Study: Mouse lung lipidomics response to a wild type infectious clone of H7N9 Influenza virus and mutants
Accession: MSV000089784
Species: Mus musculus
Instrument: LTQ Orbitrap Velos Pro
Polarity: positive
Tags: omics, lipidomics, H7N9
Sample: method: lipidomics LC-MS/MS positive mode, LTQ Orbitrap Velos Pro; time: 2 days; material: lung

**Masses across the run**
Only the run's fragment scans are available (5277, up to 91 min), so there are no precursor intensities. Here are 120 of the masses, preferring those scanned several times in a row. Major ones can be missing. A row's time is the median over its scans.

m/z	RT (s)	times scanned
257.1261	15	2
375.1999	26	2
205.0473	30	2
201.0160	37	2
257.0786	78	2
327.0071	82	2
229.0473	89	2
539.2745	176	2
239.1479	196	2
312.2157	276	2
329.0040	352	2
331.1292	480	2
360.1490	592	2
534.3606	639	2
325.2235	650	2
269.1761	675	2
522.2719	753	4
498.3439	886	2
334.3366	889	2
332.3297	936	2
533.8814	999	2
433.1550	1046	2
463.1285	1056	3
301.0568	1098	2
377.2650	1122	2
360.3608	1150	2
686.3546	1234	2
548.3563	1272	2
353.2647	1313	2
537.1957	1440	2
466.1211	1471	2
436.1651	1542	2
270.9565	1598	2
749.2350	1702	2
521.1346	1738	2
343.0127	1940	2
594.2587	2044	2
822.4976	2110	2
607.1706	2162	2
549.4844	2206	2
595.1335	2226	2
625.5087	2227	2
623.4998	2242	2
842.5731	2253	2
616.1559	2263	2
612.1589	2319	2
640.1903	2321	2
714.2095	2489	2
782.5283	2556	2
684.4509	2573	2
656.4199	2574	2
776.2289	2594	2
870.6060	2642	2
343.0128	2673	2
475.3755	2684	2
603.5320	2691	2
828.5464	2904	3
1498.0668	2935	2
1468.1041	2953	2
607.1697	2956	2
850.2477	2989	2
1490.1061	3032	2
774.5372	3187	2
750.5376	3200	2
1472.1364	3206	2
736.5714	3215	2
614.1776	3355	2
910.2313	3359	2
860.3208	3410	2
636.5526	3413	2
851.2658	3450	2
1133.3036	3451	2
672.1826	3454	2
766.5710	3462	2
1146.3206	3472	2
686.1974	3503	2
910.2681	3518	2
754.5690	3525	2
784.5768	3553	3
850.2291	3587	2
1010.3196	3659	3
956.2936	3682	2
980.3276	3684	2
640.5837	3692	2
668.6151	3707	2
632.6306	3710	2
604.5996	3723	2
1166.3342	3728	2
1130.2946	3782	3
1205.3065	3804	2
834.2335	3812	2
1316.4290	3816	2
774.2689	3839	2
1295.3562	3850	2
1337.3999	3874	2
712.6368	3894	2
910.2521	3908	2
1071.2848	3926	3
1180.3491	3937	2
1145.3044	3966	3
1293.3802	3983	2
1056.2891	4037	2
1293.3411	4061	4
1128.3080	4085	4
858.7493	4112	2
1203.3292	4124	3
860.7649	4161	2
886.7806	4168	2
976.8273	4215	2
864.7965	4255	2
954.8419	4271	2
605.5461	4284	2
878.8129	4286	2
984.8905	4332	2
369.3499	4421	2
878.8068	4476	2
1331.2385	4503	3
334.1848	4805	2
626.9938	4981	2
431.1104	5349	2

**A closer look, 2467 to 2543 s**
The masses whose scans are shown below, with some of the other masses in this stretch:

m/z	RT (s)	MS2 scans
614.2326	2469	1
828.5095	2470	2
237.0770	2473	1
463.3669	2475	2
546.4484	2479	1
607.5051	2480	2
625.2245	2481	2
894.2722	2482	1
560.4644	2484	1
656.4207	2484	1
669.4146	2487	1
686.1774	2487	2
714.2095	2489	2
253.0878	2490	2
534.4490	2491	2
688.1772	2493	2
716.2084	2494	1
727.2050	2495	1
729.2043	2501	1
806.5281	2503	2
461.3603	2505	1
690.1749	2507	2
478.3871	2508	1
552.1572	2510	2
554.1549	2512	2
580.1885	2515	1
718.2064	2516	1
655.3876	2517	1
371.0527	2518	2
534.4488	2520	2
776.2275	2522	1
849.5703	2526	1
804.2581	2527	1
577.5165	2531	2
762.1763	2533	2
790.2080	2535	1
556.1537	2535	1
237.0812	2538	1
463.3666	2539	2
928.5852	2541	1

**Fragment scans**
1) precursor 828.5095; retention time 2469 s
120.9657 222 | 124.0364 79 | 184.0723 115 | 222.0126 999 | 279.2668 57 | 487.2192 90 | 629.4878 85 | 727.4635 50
Best ion formula, uncertain: C45H76NNaO9P+.
Peak formulas, by exact mass: 124.0364 = C4H7NNaO2+; 222.0126 = C4H10NNaO6P+; 279.2668 = C19H35O+; 487.2192 = C25H37NaO6P+

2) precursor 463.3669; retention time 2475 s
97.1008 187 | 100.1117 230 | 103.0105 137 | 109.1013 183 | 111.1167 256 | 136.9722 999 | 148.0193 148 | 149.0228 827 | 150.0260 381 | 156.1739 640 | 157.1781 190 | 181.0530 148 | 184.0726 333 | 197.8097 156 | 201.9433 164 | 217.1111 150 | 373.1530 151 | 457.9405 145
Fragments with one fitting formula: 156.1739 C10H22N+, 111.1167 C8H15+, 109.1013 C8H13+, 100.1117 C6H14N+, 97.1008 C7H13+.

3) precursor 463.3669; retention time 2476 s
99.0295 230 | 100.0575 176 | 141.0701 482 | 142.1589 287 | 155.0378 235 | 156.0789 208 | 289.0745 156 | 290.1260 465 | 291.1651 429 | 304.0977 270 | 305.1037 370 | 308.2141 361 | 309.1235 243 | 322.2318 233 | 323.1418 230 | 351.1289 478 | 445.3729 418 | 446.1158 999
Fragments with one fitting formula: 142.1589 C9H20N+, 141.0701 C11H9+.

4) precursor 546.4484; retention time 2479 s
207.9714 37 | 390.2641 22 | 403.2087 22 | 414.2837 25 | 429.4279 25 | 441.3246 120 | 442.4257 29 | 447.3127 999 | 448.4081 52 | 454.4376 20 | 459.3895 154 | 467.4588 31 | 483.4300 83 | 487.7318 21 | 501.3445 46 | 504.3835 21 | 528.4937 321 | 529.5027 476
Best ion formula, uncertain: C34H60NO4+. This scan alone may not settle the call. Much of the strong signal is not assigned to this ion.

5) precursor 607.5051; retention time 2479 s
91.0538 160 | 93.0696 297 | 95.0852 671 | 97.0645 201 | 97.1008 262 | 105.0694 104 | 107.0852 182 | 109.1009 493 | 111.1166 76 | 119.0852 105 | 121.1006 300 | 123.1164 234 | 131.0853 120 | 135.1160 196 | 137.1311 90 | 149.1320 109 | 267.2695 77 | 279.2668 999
Best ion formula, uncertain: C41H67O3+.
Peak formulas, by exact mass: 91.0538 = C7H7+; 93.0696 = C7H9+; 95.0852 = C7H11+; 97.0645 = C6H9O+; 97.1008 = C7H13+; 105.0694 = C8H9+; 107.0852 = C8H11+; 109.1009 = C8H13+; 111.1166 = C8H15+; 119.0852 = C9H11+; 121.1006 = C9H13+; 123.1164 = C9H15+; 131.0853 = C10H11+; 135.1160 = C10H15+; 137.1311 = C10H17+; 149.1320 = C11H17+; 279.2668 = C19H35O+

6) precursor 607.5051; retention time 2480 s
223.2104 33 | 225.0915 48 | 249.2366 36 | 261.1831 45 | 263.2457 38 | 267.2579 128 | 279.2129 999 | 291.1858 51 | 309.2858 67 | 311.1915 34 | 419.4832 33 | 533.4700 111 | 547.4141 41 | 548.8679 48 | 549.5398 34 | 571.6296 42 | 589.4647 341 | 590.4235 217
Best ion formula, uncertain: C41H67O3+.

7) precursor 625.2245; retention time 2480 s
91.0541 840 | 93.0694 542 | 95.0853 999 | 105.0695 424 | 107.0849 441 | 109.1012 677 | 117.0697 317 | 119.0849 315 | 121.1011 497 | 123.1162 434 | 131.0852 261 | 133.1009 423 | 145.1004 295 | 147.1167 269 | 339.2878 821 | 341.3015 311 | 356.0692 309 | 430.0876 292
Fragments with one fitting formula: 147.1167 C11H15+, 145.1004 C11H13+, 133.1009 C10H13+, 131.0852 C10H11+, 123.1162 C9H15+, 121.1011 C9H13+, 119.0849 C9H11+, 117.0697 C9H9+, 109.1012 C8H13+, 107.0849 C8H11+, 105.0695 C8H9+, 95.0853 C7H11+, 93.0694 C7H9+, 91.0541 C7H7+.

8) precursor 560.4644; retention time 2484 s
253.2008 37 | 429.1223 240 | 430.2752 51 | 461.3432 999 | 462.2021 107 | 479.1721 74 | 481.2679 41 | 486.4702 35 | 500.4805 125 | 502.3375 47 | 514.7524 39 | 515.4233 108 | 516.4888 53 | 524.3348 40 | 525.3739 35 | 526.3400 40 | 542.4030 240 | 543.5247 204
Best ion formula, uncertain: C35H62NO4+. This scan alone may not settle the call. Much of the strong signal is not assigned to this ion.

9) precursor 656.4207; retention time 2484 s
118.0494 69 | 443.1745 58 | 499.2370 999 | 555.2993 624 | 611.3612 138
Candidate ion formulas, none certain: C31H62NO13+, score 0.19. Fragments with one fitting formula: 118.0494 C4H8NO3+.

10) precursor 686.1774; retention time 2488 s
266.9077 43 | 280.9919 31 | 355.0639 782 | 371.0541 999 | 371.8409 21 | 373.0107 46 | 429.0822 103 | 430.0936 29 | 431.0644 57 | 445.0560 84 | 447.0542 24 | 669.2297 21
Likely siloxane background ion. This scan alone may not settle the call.

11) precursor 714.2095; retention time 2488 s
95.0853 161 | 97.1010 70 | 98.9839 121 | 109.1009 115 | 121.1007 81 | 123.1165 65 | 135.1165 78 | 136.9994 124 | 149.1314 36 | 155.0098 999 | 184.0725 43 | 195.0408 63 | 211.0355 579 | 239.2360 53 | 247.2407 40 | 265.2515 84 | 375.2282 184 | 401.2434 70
Fragments with one fitting formula: 135.1165 C10H15+, 123.1165 C9H15+, 121.1007 C9H13+, 109.1009 C8H13+, 97.1010 C7H13+, 95.0853 C7H11+.

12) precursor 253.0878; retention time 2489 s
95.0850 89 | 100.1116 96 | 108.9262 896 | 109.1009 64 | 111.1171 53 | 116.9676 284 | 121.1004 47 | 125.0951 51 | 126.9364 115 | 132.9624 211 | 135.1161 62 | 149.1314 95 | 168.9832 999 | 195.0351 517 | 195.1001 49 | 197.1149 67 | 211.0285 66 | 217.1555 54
Fragments with one fitting formula: 149.1314 C11H17+, 135.1161 C10H15+, 111.1171 C8H15+, 109.1009 C8H13+, 95.0850 C7H11+.

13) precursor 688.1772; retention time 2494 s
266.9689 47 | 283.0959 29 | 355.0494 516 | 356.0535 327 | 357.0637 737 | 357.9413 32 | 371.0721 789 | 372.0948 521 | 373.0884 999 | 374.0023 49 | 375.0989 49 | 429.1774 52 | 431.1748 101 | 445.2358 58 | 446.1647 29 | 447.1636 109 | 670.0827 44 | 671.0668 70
Likely siloxane background ion. This scan alone may not settle the call.

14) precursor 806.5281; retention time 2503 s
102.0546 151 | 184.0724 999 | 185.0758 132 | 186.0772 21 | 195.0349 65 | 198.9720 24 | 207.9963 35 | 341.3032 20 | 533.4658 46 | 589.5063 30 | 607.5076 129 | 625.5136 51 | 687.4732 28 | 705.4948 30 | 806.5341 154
Best ion formula, uncertain: C45H77NO9P+.
Peak formulas, by exact mass: 102.0546 = C4H8NO2+; 184.0724 = C5H15NO4P+; 533.4658 = C31H66O4P+; 607.5076 = C41H67O3+; 806.5341 = C45H77NO9P+ (precursor)

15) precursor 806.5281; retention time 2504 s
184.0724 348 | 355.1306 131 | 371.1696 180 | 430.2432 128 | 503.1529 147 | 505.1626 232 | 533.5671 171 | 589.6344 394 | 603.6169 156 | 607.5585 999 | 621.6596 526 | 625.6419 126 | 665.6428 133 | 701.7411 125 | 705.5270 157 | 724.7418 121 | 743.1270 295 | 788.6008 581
Best ion formula, uncertain: C45H77NO9P+. Much of the strong signal is not assigned to this ion.

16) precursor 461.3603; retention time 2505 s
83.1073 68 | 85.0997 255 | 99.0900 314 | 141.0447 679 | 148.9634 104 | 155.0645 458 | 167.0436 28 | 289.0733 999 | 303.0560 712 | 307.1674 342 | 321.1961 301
Best ion formula, uncertain: C29H49O4+. This ion alone may not settle the call. Much of the strong signal is not assigned to this ion.

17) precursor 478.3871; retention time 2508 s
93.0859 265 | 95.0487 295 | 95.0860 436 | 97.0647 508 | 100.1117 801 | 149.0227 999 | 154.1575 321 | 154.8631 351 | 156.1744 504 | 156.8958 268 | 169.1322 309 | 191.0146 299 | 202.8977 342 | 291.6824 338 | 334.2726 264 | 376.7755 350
Best ion formula, uncertain: C29H52NO4+.
Peak formulas, by exact mass: 95.0487 = C6H7O+; 95.0860 = C7H11+; 97.0647 = C6H9O+; 100.1117 = C6H14N+; 149.0227 = C8H5O3+; 154.1575 = C10H20N+; 156.1744 = C10H22N+; 334.2726 = C21H36NO2+

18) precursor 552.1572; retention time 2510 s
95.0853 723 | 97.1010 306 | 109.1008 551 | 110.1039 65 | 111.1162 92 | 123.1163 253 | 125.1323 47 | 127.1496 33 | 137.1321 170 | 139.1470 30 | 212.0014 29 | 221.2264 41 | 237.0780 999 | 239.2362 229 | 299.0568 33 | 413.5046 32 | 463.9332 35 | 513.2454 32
Candidate ion formulas, none certain: C20H31N3O13P+, score 0.13. Fragments with one fitting formula: 137.1321 C10H17+, 123.1163 C9H15+, 111.1162 C8H15+, 109.1008 C8H13+, 97.1010 C7H13+, 95.0853 C7H11+.

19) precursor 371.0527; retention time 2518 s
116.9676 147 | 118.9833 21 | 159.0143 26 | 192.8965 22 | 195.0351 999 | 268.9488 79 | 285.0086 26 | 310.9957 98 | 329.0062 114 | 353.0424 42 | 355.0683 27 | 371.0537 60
Likely metal adduct ion. This scan alone may not settle the call.

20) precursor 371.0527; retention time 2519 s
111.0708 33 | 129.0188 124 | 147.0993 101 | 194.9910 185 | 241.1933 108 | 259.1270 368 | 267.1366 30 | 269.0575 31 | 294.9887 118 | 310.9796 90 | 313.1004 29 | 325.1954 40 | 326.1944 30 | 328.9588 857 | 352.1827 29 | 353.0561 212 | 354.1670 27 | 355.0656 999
Likely metal adduct ion. This scan alone may not settle the call.

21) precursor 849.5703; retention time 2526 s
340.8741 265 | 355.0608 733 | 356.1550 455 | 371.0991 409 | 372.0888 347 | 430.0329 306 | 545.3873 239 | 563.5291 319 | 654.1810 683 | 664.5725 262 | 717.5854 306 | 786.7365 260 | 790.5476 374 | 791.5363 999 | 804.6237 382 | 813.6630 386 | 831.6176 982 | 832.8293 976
Best ion formula, uncertain: C47H82N2O9P+. This ion alone may not settle the call.

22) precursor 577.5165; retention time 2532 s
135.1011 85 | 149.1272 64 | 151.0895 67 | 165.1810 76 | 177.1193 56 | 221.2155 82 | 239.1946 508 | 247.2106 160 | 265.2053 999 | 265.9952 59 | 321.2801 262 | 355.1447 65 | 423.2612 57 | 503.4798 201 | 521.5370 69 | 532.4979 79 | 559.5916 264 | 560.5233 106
Ion formula C37H69O4+; adduct and structure open. This scan alone may not settle the call. Much of the strong signal is not assigned to this ion.

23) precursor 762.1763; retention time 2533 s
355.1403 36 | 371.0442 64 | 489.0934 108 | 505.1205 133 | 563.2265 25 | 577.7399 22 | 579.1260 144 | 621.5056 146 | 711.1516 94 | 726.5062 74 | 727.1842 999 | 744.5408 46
Likely siloxane background ion. This scan alone may not settle the call.

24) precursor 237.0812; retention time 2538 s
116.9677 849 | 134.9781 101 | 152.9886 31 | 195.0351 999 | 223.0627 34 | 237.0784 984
Likely inorganic or metal-containing ion.

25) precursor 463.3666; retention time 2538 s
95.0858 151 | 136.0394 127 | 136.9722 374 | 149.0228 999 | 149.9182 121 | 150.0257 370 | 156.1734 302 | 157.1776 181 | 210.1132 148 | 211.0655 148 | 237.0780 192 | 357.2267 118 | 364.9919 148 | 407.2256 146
Fragments with one fitting formula: 156.1734 C10H22N+, 95.0858 C7H11+.

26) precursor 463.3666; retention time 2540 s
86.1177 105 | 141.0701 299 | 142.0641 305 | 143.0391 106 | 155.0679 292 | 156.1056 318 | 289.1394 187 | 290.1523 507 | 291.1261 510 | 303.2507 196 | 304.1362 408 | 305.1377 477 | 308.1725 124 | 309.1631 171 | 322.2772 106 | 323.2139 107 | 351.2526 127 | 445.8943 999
Fragments with one fitting formula: 142.0641 C10H8N+, 141.0701 C11H9+.

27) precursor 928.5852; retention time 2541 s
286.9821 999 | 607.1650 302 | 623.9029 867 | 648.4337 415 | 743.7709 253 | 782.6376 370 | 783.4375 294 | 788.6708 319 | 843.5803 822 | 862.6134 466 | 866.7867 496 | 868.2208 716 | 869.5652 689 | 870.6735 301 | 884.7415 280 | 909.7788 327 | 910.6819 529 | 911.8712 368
Best ion formula, uncertain: C49H87NO13P+. Much of the strong signal is not assigned to this ion.

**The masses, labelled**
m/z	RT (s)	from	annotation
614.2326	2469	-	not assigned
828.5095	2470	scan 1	tentatively C45H76NNaO9P+
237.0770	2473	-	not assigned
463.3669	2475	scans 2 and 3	not assigned
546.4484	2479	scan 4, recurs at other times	tentatively C34H60NO4+ (the spectrum may be mixed) (perhaps background, or a peak's tail)
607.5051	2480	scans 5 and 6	tentatively C41H67O3+
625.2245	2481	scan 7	not assigned
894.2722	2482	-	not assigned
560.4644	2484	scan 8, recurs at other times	tentatively C35H62NO4+ (the spectrum may be mixed) (perhaps background, or a peak's tail)
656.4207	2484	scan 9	not assigned
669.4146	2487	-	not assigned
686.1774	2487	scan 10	probably a siloxane background ion
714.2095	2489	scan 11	not assigned
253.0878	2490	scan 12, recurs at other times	not assigned (perhaps background, or a peak's tail)
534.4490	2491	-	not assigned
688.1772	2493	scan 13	probably a siloxane background ion
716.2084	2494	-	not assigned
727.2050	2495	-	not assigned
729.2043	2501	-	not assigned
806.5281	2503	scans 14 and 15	tentatively C45H77NO9P+
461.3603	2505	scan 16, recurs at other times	tentatively C29H49O4+ (the spectrum may be mixed) (perhaps background, or a peak's tail)
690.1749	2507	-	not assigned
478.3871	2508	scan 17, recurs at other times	tentatively C29H52NO4+ (perhaps background, or a peak's tail)
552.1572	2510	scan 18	not assigned
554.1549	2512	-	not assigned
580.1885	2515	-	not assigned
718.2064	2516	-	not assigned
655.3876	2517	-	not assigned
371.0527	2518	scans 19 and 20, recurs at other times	probably a metal adduct ion (perhaps background, or a peak's tail)
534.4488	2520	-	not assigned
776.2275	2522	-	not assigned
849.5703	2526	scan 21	tentatively C47H82N2O9P+
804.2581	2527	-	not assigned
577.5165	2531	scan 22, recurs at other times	probably C37H69O4+ (the spectrum may be mixed) (perhaps background, or a peak's tail)
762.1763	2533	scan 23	probably a siloxane background ion
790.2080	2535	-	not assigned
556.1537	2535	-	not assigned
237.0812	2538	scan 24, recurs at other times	probably an inorganic or metal-containing ion (perhaps background, or a peak's tail)
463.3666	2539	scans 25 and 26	not assigned
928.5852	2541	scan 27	tentatively C49H87NO13P+ (the spectrum may be mixed)